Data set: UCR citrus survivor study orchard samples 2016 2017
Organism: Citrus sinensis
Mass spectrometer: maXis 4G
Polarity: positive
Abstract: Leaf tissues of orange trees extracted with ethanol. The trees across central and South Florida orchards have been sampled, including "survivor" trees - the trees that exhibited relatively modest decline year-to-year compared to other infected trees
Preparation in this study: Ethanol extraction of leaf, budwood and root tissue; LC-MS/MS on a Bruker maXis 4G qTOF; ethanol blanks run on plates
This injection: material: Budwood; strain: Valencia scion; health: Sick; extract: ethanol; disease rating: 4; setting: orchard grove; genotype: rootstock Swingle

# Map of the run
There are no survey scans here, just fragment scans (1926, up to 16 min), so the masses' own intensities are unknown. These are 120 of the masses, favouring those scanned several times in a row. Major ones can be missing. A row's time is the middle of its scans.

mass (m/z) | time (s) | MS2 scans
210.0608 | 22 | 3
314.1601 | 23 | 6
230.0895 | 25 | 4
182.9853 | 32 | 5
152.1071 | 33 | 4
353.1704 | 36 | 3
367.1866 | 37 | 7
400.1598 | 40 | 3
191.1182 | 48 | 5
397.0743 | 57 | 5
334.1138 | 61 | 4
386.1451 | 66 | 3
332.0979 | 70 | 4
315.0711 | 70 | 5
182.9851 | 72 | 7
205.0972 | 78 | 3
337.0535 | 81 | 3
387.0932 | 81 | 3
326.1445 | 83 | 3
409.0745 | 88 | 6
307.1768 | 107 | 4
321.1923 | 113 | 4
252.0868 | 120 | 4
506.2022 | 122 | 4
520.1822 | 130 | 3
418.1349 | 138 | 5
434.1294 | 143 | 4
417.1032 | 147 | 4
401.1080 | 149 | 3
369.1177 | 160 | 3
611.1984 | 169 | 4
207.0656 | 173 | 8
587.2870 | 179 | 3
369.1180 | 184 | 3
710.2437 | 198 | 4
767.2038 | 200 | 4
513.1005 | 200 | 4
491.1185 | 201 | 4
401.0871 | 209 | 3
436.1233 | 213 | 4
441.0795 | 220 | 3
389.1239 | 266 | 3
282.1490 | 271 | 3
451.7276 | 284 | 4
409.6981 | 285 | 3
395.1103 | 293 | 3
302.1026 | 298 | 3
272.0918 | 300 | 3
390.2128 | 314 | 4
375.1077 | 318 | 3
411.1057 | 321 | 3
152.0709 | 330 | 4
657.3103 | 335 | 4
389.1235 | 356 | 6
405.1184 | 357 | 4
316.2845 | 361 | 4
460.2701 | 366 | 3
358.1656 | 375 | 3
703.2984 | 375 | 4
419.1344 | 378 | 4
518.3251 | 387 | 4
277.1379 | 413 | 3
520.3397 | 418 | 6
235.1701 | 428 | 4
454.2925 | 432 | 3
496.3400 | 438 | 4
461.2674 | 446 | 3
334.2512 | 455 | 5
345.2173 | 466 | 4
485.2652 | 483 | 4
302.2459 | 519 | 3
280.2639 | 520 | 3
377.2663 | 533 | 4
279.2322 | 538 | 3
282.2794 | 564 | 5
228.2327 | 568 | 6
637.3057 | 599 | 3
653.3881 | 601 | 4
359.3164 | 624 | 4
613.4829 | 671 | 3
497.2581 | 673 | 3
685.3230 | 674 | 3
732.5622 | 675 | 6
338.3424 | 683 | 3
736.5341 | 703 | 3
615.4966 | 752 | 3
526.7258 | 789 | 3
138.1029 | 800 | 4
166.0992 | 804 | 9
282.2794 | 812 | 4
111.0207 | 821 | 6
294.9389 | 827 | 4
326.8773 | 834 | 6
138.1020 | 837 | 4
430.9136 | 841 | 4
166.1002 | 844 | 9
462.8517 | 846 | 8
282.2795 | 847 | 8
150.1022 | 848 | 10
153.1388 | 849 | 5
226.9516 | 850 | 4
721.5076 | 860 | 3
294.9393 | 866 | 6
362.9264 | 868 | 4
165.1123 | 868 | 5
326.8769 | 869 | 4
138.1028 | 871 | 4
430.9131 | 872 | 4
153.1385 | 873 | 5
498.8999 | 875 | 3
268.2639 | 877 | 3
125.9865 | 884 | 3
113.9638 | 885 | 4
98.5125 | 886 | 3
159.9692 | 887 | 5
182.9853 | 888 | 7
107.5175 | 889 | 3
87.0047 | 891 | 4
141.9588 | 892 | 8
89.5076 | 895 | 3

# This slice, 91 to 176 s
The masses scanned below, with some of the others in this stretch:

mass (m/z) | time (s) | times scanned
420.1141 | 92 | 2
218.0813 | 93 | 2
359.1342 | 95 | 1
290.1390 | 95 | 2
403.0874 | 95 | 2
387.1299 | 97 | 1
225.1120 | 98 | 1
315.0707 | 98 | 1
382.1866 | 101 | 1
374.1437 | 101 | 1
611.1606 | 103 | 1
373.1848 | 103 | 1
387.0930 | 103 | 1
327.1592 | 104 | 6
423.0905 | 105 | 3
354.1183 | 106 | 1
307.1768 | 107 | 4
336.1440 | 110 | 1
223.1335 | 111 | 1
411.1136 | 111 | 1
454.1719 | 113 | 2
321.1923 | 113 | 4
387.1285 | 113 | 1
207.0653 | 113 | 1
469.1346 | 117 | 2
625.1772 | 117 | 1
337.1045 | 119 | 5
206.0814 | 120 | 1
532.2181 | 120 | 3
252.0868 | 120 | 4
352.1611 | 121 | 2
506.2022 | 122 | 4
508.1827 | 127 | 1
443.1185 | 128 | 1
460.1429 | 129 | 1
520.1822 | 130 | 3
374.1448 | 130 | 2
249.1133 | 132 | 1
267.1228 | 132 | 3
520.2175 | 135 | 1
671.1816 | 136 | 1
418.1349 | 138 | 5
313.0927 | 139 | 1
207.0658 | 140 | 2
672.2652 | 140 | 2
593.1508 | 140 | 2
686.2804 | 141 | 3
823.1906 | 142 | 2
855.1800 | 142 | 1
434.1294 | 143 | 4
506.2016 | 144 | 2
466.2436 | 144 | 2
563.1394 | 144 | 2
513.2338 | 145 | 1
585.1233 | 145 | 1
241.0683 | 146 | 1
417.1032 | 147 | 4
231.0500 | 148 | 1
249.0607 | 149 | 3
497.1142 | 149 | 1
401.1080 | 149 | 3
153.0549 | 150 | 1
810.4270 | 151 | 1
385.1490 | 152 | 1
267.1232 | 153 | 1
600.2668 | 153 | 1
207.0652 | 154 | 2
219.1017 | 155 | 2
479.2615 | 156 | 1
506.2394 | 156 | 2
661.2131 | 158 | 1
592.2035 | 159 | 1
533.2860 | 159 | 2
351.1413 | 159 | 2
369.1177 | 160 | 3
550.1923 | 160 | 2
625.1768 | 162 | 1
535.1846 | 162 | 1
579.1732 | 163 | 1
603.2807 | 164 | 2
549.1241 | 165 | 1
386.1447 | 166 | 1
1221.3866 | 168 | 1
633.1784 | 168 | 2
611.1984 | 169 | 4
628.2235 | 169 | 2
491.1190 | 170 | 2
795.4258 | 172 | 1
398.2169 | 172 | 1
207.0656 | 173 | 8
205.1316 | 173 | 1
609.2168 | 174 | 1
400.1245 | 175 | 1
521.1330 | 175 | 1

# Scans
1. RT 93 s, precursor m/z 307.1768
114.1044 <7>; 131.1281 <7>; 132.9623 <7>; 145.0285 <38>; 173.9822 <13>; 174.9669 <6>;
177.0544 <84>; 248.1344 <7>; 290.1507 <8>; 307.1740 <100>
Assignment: Ion C15H23N4O3+, likely [M+H]+ of C15H22N4O3; structure open. Confidence 0.98. Likely class: Cinnamic acids and derivatives.
Candidates for C15H22N4O3 [M+H]+, with the chance of each:
Feruloyl agmatine, COc1cc(C=CC(=O)NCCCCNC(=N)N)ccc1O: 0.31
other: 0.69
Peak formulas, by exact mass:
131.1281 = C5H15N4+ (C10H8O3 lost)
145.0285 = C9H5O2+ (C6H18N4O lost)
177.0544 = C10H9O3+ (C5H14N4 lost)
290.1507 = C15H20N3O3+ (NH3 lost)
307.1740 = C15H23N4O3+ precursor

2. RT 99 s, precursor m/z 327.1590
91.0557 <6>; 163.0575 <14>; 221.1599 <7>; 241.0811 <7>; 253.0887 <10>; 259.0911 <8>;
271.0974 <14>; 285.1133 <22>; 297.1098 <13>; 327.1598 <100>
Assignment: Ion C20H23O4+, likely [M+H]+ of C20H22O4; structure open.

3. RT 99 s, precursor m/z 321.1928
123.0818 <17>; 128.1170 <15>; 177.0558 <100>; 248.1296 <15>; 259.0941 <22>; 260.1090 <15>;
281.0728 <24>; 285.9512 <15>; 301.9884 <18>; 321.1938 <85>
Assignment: Best ion formula, uncertain: C16H25N4O3+. A better scan would help confirm this.

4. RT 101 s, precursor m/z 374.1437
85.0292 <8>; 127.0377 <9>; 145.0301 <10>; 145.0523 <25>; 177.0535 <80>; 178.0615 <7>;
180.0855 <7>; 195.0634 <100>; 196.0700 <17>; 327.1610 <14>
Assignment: The ion is C16H24NO9+.

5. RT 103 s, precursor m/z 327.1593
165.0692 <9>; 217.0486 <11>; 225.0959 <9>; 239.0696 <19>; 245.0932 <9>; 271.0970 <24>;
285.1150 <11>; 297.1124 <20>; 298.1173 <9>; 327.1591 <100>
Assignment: Best ion formula, uncertain: C20H23O4+.

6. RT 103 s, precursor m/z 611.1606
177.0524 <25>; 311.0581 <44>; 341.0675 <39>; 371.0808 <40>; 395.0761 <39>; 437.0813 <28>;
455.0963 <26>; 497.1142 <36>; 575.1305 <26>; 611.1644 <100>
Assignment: The ion is C27H31O16+.

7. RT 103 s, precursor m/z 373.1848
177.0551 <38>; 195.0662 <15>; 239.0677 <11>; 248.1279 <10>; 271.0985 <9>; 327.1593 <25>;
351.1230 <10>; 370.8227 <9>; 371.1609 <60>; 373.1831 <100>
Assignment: Best ion formula, uncertain: C16H30NaO8+. This ion alone may not settle the call.

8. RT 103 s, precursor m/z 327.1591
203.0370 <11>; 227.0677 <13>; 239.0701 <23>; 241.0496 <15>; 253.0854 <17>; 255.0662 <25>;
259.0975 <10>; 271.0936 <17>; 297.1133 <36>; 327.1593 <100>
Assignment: Ion C20H23O4+, likely [M+H]+ of C20H22O4; structure open.

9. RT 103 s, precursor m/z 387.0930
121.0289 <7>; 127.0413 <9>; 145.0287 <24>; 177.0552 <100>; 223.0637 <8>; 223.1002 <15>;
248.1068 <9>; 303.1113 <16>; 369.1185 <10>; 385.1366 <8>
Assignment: Ion C16H19O11+, likely [M+H]+ of C16H18O11; structure open. A better scan would help confirm this. Confidence 0.92.
Peak formulas, by exact mass:
121.0289 = C7H5O2+
145.0287 = C9H5O2+
177.0552 = C10H9O3+

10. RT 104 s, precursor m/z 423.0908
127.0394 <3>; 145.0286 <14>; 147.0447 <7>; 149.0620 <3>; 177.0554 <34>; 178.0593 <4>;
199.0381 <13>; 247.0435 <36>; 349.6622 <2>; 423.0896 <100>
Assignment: Ion C17H20NaO11+, likely [M+Na]+ of C17H20O11; structure open. Confidence 0.92.
Candidates for C17H20O11 [M+Na]+, with the chance of each:
COc1cc(C=CC(=O)OC(C(=O)O)C(O)C(OC)C(O)C(=O)O)ccc1O: 0.13
other: 0.87
Peak formulas, by exact mass:
127.0394 = C6H7O3+
145.0286 = C9H5O2+
147.0447 = C9H7O2+
177.0554 = C10H9O3+
423.0896 = C17H20NaO11+ precursor

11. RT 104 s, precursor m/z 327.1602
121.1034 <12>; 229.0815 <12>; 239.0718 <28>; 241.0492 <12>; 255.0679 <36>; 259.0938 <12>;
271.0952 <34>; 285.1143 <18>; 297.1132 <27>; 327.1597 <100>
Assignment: Ion C20H23O4+, likely [M+H]+ of C20H22O4; structure open.

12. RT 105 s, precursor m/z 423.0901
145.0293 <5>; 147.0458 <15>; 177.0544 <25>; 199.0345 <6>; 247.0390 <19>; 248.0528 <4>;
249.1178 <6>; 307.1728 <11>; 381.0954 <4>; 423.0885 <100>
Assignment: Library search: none. Formula candidates: C13H20N4O10P+ 0.09.

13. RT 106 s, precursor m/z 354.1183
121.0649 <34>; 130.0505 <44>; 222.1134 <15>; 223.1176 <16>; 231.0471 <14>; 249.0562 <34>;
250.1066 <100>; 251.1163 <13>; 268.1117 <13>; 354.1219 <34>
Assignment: Ion C16H20NO8+, likely [M+H]+ of C16H19NO8; structure open. A better scan would help confirm this. Confidence 0.71.
Peak formulas, by exact mass:
121.0649 = C8H9O+
130.0505 = C5H8NO3+
222.1134 = C12H16NO3+ (C4H4O5 lost)
250.1066 = C13H16NO4+ (C3H4O4 lost)
354.1219 = C16H20NO8+ precursor

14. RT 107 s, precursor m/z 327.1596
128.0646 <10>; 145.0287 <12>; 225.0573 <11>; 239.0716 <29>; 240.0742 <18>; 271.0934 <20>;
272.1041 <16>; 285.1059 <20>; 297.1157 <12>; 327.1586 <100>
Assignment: Best ion formula, uncertain: C20H23O4+.

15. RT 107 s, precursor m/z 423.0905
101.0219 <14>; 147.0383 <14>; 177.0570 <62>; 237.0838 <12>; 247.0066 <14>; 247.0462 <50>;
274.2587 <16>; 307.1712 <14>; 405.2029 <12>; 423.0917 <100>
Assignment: The ion is C17H20NaO11+. A better scan would help confirm this.

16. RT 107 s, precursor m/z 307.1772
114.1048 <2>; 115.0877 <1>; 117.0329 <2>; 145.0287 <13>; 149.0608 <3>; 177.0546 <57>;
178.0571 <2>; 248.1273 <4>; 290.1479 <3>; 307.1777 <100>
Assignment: Neutral formula C15H22N4O3 ([M+H]+); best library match Feruloyl agmatine, SMILES c1cc(C=CC(=O)NCCCCN=C(N)N)cc(OC)c1O.
Peak formulas, by exact mass:
115.0877 = C5H11N2O+ (C10H12N2O2 lost)
117.0329 = C8H5O+ (C7H18N4O2 lost)
145.0287 = C9H5O2+ (C6H18N4O lost)
149.0608 = C9H9O2+ (*C=Cc1ccc(O)c(OC)c1)
177.0546 = C10H9O3+ feruloyl acylium
248.1273 = C14H18NO3+ (*CCCCNC(=O)C=Cc1ccc(O)c(OC)c1)
290.1479 = C15H20N3O3+ (NH3 lost)
307.1777 = C15H23N4O3+ precursor

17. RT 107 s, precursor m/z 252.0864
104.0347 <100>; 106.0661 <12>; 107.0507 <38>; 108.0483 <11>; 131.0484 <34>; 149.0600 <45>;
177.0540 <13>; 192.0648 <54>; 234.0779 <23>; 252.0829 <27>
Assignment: Ion C12H14NO5+, likely [M+H]+ of C12H13NO5; structure open. Confidence 0.94.
Candidates for C12H13NO5 [M+H]+, with the chance of each:
O=C(O)CC(=O)NC(CC(=O)O)c1ccccc1 (in silico): 0.21
other: 0.79
Peak formulas, by exact mass:
104.0347 = C3H6NO3+ (C9H8O2 lost)
106.0661 = C7H8N+ (C5H6O5 lost)
107.0507 = C7H7O+ (C5H7NO4 lost)
131.0484 = C9H7O+ (C3H7NO4 lost)
149.0600 = C9H9O2+ (C3H5NO3 lost)
177.0540 = C10H9O3+ (C2H5NO2 lost)
192.0648 = C10H10NO3+ (C2H4O2 lost)
234.0779 = C12H12NO4+ (H2O lost)

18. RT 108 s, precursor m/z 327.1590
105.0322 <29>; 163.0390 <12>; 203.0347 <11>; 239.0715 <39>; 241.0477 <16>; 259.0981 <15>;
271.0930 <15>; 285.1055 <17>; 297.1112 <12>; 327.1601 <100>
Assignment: Best ion formula, uncertain: C20H23O4+.

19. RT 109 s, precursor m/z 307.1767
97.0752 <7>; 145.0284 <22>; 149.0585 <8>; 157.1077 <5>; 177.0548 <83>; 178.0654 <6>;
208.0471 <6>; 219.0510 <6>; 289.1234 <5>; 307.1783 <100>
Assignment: Tentatively Feruloyl agmatine, COc1cc(C=CC(=O)NCCCCNC(=N)N)ccc1O (C15H22N4O3, [M+H]+). Confidence 0.60.
Candidates for C15H22N4O3 [M+H]+, with the chance of each:
Feruloyl agmatine, COc1cc(C=CC(=O)NCCCCNC(=N)N)ccc1O: 0.60
other: 0.40
Peak formulas, by exact mass:
97.0752 = C5H9N2+
145.0284 = C9H5O2+ (C6H18N4O lost)
157.1077 = C6H13N4O+ (C9H10O2 lost)
177.0548 = C10H9O3+ (C5H14N4 lost)
178.0654 = C13H8N+
307.1783 = C15H23N4O3+ precursor

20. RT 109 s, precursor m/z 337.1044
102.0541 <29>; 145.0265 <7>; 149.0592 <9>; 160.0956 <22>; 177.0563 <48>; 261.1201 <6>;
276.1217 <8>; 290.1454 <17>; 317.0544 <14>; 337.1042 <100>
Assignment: Best ion formula, uncertain: C18H18NaO5+. A better scan would help confirm this.

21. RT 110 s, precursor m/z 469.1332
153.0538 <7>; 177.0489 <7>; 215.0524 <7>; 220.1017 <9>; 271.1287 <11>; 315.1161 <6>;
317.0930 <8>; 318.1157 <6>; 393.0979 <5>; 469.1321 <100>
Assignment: Best ion formula, uncertain: C19H26NaO12+. A better scan would help confirm this.

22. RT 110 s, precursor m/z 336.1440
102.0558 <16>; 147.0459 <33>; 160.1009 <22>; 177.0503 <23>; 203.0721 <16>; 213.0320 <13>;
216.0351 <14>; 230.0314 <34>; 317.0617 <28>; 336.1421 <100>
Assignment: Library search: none. No formula scored well. By mass alone: 102.0558 C4H8NO2+.

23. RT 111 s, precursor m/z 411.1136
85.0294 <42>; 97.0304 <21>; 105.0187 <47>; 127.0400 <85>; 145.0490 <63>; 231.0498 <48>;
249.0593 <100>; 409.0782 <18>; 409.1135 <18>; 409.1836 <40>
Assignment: Ion C15H23O13+, likely [M+H]+ of C15H22O13; structure open. Confidence 0.70.
Peak formulas, by exact mass:
85.0294 = C4H5O2+
105.0187 = C3H5O4+
127.0400 = C6H7O3+
145.0490 = C6H9O4+
231.0498 = C9H11O7+ (C6H12O6 lost)
249.0593 = C9H13O8+ (C6H10O5 lost)

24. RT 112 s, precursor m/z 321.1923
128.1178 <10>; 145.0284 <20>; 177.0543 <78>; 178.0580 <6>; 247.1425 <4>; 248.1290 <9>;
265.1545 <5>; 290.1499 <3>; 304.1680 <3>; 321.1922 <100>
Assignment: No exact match. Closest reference: Feruloyl agmatine, COc1cc(C=CC(=O)NCCCCN=C(N)N)ccc1O ([M+H]+ 307.1765), shifted by +14.0157 (+CH2). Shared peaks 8, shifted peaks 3. Formula C16H24N4O3, [M+H]+. Likely change: one more CH2 (methylated form or homolog). Treat the relationship as a lead only.
Peak formulas, by exact mass:
128.1178 = C6H14N3+ (C10H11NO3 lost)
145.0284 = C9H5O2+ (C7H20N4O lost)
177.0543 = C10H9O3+ (C6H16N4 lost)
247.1425 = C14H19N2O2+ (C2H6N2O lost)
248.1290 = C14H18NO3+ (C2H7N3 lost)
290.1499 = C15H20N3O3+ (CH5N lost)
304.1680 = C16H22N3O3+ (NH3 lost)
321.1922 = C16H25N4O3+ precursor

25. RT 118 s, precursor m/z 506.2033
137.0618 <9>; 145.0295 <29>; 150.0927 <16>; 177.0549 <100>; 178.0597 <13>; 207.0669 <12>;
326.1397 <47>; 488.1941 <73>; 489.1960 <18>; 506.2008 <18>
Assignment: Ion C25H32NO10+, likely [M+H]+ of C25H31NO10; structure open. Confidence 0.98.
Peak formulas, by exact mass:
145.0295 = C9H5O2+
150.0927 = C9H12NO+
177.0549 = C10H9O3+
207.0669 = C11H11O4+
326.1397 = C19H20NO4+ (C6H12O6 lost)
488.1941 = C25H30NO9+ (H2O lost)
506.2008 = C25H32NO10+ precursor

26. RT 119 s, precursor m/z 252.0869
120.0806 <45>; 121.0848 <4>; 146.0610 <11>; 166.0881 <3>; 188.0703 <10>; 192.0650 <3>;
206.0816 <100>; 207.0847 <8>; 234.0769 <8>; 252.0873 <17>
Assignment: The ion is C12H14NO5+. Confidence 1.00. Likely class: Carboxylic acids and derivatives.
Peak formulas, by exact mass:
120.0806 = C8H10N+ (C4H4O5 lost)
146.0610 = C9H8NO+ (C3H6O4 lost)
188.0703 = C11H10NO2+ (CH2O2 + H2O lost)
206.0816 = C11H12NO3+ (CH2O2 lost)
234.0769 = C12H12NO4+ (H2O lost)
252.0873 = C12H14NO5+ precursor

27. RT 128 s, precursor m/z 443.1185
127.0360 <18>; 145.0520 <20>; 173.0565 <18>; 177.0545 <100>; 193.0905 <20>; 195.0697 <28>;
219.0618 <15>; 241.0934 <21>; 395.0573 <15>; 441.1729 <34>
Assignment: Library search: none. No formula scored well.

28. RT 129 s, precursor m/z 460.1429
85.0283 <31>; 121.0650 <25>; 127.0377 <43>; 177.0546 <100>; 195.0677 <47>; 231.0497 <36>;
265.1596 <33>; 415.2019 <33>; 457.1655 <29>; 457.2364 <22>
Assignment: Best ion formula, uncertain: C19H26NO12+. Confidence 0.58.
Peak formulas, by exact mass:
85.0283 = C4H5O2+
121.0650 = C8H9O+
127.0377 = C6H7O3+
177.0546 = C10H9O3+
231.0497 = C9H11O7+

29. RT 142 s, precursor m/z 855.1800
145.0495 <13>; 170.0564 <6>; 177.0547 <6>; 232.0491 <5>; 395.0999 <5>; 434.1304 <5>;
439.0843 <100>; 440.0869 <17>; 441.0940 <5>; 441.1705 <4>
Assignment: Ion C34H40NaO24+, likely [2M+Na]+ of C17H20O12; structure open. This ion alone may not settle the call. Confidence 0.91.
Peak formulas, by exact mass:
145.0495 = C6H9O4+
177.0547 = C10H9O3+
395.0999 = C18H19O10+

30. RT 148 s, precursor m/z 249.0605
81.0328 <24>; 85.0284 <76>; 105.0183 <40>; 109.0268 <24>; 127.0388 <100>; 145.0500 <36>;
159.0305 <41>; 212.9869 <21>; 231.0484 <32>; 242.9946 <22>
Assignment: The ion is C9H13O8+. Confidence 0.97.
Peak formulas, by exact mass:
81.0328 = C5H5O+ (C4H8O7 lost)
85.0284 = C4H5O2+ (C5H8O6 lost)
105.0183 = C3H5O4+ (C6H8O4 lost)
127.0388 = C6H7O3+ (C3H6O5 lost)
145.0500 = C6H9O4+ (C3H4O4 lost)
231.0484 = C9H11O7+ (H2O lost)

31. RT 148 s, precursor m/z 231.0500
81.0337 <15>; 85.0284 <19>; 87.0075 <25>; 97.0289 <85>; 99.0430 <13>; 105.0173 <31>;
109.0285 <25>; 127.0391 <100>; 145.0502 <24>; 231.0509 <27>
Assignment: The ion is C9H11O7+. Possibly formed in the source. Confidence 1.00.
Peak formulas, by exact mass:
81.0337 = C5H5O+ (C4H6O6 lost)
85.0284 = C4H5O2+ (C5H6O5 lost)
87.0075 = C3H3O3+ (C6H8O4 lost)
97.0289 = C5H5O2+ (C4H6O5 lost)
99.0430 = C5H7O2+ (C4H4O5 lost)
105.0173 = C3H5O4+ (C6H6O3 lost)
109.0285 = C6H5O2+ (C3H6O5 lost)
127.0391 = C6H7O3+ (C3H4O4 lost)
145.0502 = C6H9O4+ (C3H2O3 lost)
231.0509 = C9H11O7+ precursor

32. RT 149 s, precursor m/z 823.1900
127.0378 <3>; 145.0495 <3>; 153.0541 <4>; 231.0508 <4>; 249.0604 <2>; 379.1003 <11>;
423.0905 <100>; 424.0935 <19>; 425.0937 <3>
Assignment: The ion is C34H40NaO22+. Confidence 0.96.

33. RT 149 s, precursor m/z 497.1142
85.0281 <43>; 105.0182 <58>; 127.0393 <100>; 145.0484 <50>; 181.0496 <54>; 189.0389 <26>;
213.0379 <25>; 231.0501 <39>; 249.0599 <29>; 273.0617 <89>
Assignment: Best ion formula, uncertain: C18H25O16+. Confidence 0.77.
Peak formulas, by exact mass:
85.0281 = C4H5O2+
105.0182 = C3H5O4+
127.0393 = C6H7O3+
145.0484 = C6H9O4+
181.0496 = C9H9O4+
189.0389 = C7H9O6+
213.0379 = C9H9O6+
231.0501 = C9H11O7+
249.0599 = C9H13O8+
273.0617 = C11H13O8+

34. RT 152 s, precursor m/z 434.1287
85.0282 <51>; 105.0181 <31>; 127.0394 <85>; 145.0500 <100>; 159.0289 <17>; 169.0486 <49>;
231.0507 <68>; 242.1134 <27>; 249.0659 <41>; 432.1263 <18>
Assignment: Comes out with scan 29, and together they fit one molecule, C17H20O12, as [2M+Na]+ there and [M+NH4]+ here. The ion is then C17H24NO12+.
Peak formulas, by exact mass:
85.0282 = C4H5O2+
105.0181 = C3H5O4+
127.0394 = C6H7O3+
145.0500 = C6H9O4+
159.0289 = C6H7O5+
169.0486 = C8H9O4+
231.0507 = C9H11O7+

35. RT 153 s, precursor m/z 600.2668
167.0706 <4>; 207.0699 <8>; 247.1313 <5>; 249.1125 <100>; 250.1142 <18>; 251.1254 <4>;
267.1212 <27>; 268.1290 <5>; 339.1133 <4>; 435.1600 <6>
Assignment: Level 3: C28H38O13 | [M+NH4]+ | Lyoniresinol 9'-glucoside or isomer | COc1cc(C2c3c(cc(OC)c(O)c3OC)CC(CO)C2COC2OC(CO)C(O)C(O)C2O)cc(OC)c1O Ambiguous: COc1cc(C2c3cc(OC)c(OC4OC(CO)C(O)C(O)C4O)c(OC)c3CC(CO)C2CO)cc(OC)c1O fits too. (Lignans, neolignans and related compounds / Lignan glycosides).
Peak formulas, by exact mass:
167.0706 = C9H11O3+
249.1125 = C14H17O4+
267.1212 = C14H19O5+

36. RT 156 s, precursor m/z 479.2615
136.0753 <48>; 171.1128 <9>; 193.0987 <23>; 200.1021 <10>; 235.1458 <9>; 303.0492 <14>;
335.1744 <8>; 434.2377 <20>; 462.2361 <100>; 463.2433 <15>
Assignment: Best ion formula, uncertain: C22H35N6O6+. Confidence 0.58.
Peak formulas, by exact mass:
136.0753 = C8H10NO+
171.1128 = C8H15N2O2+
193.0987 = C10H13N2O2+
200.1021 = C8H14N3O3+
235.1458 = C13H19N2O2+
434.2377 = C21H32N5O5+ (CH3NO lost)
462.2361 = C22H32N5O6+ (NH3 lost)

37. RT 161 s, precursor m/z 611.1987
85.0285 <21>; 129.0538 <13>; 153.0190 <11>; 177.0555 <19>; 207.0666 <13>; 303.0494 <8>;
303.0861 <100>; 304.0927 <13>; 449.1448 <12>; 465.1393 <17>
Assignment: Tentative: Hesperidin (C28H34O15, [M+H]+), COc1ccc(C2CC(=O)c3c(O)cc(OC4OC(COC5OC(C)C(O)C(O)C5O)C(O)C(O)C4O)cc3O2)cc1O, or a close isomer. Alternative with the same formula: 7-[(2-O-alpha-L-Rhamnopyranosyl-beta-D-glucopyranosyl)oxy]-4',5-dihydroxy-3'-methoxyflavanone (COc1cc(C2CC(=O)c3c(O)cc(OC4OC(CO)C(O)C(O)C4OC4OC(C)C(O)C(O)C4O)cc3O2)ccc1O).
Peak formulas, by exact mass:
85.0285 = C4H5O2+
129.0538 = C6H9O3+
153.0190 = C7H5O4+
177.0555 = C10H9O3+
303.0861 = C16H15O6+
449.1448 = C22H25O10+ (C6H10O5 lost)
465.1393 = C22H25O11+ (C6H10O4 lost)

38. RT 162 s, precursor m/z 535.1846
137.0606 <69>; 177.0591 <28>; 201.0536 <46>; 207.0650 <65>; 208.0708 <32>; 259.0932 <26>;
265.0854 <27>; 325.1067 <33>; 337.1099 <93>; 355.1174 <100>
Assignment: Best ion formula, uncertain: C26H31O12+. Confidence 0.60.
Peak formulas, by exact mass:
137.0606 = C8H9O2+
201.0536 = C12H9O3+
207.0650 = C11H11O4+
265.0854 = C17H13O3+
325.1067 = C19H17O5+
337.1099 = C20H17O5+ (C6H14O7 lost)
355.1174 = C20H19O6+ (C6H12O6 lost)

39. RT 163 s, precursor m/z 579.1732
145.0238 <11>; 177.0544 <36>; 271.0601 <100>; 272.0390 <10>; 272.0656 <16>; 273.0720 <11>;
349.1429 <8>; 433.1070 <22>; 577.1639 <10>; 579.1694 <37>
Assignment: The ion is C27H31O14+. Confidence 0.98. Likely class: Flavonoids.
Peak formulas, by exact mass:
177.0544 = C10H9O3+
271.0601 = C15H11O5+
349.1429 = C22H21O4+

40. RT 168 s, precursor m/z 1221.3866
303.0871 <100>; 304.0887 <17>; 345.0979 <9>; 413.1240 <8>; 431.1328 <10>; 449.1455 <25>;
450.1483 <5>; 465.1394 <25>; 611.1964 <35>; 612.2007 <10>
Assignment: Appears at about the same time as scan 37, and the two masses fit one molecule, C28H34O15, as [M+H]+ there and [2M+H]+ here. That would make the ion C56H69O30+.
Peak formulas, by exact mass:
303.0871 = C16H15O6+
345.0979 = C18H17O7+
413.1240 = C22H21O8+
431.1328 = C22H23O9+
449.1455 = C22H25O10+
465.1394 = C22H25O11+

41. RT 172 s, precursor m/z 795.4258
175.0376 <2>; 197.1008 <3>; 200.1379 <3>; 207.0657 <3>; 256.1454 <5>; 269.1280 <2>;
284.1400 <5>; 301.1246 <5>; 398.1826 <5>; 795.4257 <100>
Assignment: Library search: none. No formula scored well.

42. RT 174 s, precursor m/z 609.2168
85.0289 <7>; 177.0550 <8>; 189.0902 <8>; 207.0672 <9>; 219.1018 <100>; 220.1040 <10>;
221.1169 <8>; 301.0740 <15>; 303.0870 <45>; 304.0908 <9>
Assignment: Ion C29H37O14+, likely [M+H]+ of C29H36O14; structure open. Confidence 0.83.
Peak formulas, by exact mass:
85.0289 = C4H5O2+
177.0550 = C10H9O3+
189.0902 = C12H13O2+
207.0672 = C11H11O4+
219.1018 = C13H15O3+
221.1169 = C13H17O3+
303.0870 = C16H15O6+

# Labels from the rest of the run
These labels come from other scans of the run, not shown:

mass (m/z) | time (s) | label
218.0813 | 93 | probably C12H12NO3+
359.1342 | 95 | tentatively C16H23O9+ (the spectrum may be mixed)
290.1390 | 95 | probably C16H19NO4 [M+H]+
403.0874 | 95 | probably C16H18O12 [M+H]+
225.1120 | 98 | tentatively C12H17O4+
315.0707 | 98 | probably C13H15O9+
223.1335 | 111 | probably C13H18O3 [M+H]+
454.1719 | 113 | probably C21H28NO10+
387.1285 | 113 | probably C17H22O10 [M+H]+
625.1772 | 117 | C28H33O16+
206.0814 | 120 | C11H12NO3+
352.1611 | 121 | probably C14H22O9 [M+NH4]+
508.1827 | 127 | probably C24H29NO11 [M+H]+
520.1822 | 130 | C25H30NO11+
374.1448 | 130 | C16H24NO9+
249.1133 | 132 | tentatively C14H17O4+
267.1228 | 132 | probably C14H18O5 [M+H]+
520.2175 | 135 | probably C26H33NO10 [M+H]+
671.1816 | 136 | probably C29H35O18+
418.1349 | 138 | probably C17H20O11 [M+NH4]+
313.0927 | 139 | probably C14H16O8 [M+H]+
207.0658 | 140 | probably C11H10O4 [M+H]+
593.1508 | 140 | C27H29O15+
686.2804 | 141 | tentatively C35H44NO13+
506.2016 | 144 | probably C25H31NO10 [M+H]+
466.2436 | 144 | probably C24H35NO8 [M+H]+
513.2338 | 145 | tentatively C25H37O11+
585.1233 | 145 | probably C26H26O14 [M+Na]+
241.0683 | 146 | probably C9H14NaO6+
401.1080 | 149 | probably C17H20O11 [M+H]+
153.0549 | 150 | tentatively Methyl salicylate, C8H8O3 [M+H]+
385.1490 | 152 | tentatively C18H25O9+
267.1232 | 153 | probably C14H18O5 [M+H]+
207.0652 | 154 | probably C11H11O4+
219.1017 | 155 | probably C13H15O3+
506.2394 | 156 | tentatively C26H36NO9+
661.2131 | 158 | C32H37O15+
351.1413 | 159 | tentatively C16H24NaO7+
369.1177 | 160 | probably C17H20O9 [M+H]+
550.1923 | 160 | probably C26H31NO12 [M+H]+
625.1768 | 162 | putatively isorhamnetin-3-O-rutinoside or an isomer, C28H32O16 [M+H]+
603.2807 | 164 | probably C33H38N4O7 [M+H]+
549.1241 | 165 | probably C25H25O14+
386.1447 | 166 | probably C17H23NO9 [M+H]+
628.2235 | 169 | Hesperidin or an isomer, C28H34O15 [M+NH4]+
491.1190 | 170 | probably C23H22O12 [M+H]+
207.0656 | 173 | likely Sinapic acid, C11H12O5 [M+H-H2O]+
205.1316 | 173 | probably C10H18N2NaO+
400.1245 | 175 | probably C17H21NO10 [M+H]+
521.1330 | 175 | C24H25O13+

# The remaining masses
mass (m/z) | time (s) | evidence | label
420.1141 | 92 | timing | probably [M+NH4]+ of the molecule that gives 403.0874 (C16H18O12)
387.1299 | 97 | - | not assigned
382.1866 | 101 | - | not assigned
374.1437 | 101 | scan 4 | probably C16H24NO9+
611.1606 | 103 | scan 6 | probably C27H31O16+
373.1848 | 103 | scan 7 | tentatively C16H30NaO8+
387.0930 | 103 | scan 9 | probably C16H18O11 [M+H]+
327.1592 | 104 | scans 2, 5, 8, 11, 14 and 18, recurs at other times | probably C20H22O4 [M+H]+ (perhaps background, or a peak's tail)
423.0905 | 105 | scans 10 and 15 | probably C17H20O11 [M+Na]+
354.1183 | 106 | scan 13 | probably C16H19NO8 [M+H]+
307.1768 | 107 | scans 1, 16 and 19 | putatively Feruloyl agmatine, C15H22N4O3 [M+H]+
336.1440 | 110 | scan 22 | not assigned
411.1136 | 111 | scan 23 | probably C15H22O13 [M+H]+
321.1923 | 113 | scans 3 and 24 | probably C16H24N4O3 [M+H]+
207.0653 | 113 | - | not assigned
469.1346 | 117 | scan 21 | tentatively C19H26NaO12+
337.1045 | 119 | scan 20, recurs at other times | tentatively C18H18NaO5+ (perhaps background, or a peak's tail)
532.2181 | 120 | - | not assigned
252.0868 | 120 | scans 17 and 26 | probably C12H13NO5 [M+H]+
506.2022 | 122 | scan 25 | probably C25H31NO10 [M+H]+
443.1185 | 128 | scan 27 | not assigned
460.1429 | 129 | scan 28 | tentatively C19H26NO12+
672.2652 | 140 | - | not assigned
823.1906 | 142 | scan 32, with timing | probably [2M+Na]+ of the molecule that gives 418.1349 (C17H20O11)
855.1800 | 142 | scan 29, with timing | probably [2M+Na]+ of the molecule that gives 434.1294 (C17H20O12)
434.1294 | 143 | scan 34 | probably C17H20O12 [M+NH4]+
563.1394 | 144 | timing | probably [M+H]+ of the molecule that gives 585.1233 (C26H26O14)
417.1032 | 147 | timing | probably [M+H]+ of the molecule that gives 434.1294 (C17H20O12)
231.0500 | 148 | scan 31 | C9H11O7+
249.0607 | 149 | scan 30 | C9H13O8+
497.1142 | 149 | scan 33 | tentatively C18H25O16+
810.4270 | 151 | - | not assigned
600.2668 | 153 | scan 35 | tentatively Lyoniresinol 9'-glucoside or an isomer, C28H38O13 [M+NH4]+
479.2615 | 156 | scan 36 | tentatively C22H35N6O6+
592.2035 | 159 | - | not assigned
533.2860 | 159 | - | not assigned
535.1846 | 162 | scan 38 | tentatively C26H31O12+
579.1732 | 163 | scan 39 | C27H31O14+
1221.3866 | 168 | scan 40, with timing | probably [2M+H]+ of the molecule that gives 628.2235 (Hesperidin or an isomer)
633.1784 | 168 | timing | probably [M+Na]+ of the molecule that gives 628.2235 (Hesperidin or an isomer)
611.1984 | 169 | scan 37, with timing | probably [M+H]+ of the molecule that gives 628.2235 (Hesperidin or an isomer)
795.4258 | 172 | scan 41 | not assigned
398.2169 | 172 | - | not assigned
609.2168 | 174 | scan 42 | probably C29H36O14 [M+H]+

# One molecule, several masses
- At 95 s, 2 masses probably come from one molecule, C16H18O12: 403.0874 [M+H]+ and 420.1141 [M+NH4]+.
- At 138 s, 2 masses probably come from one molecule, C17H20O11: 418.1349 [M+NH4]+ and 823.1906 [2M+Na]+.
- At 143 s, 3 masses probably come from one molecule, C17H20O12: 434.1294 [M+NH4]+, 417.1032 [M+H]+ and 855.1800 [2M+Na]+.
- At 145 s, 2 masses probably come from one molecule, C26H26O14: 585.1233 [M+Na]+ and 563.1394 [M+H]+.
- At 169 s, 4 masses probably come from one molecule, Hesperidin or an isomer (C28H34O15): 628.2235 [M+NH4]+, 611.1984 [M+H]+, 633.1784 [M+Na]+ and 1221.3866 [2M+H]+.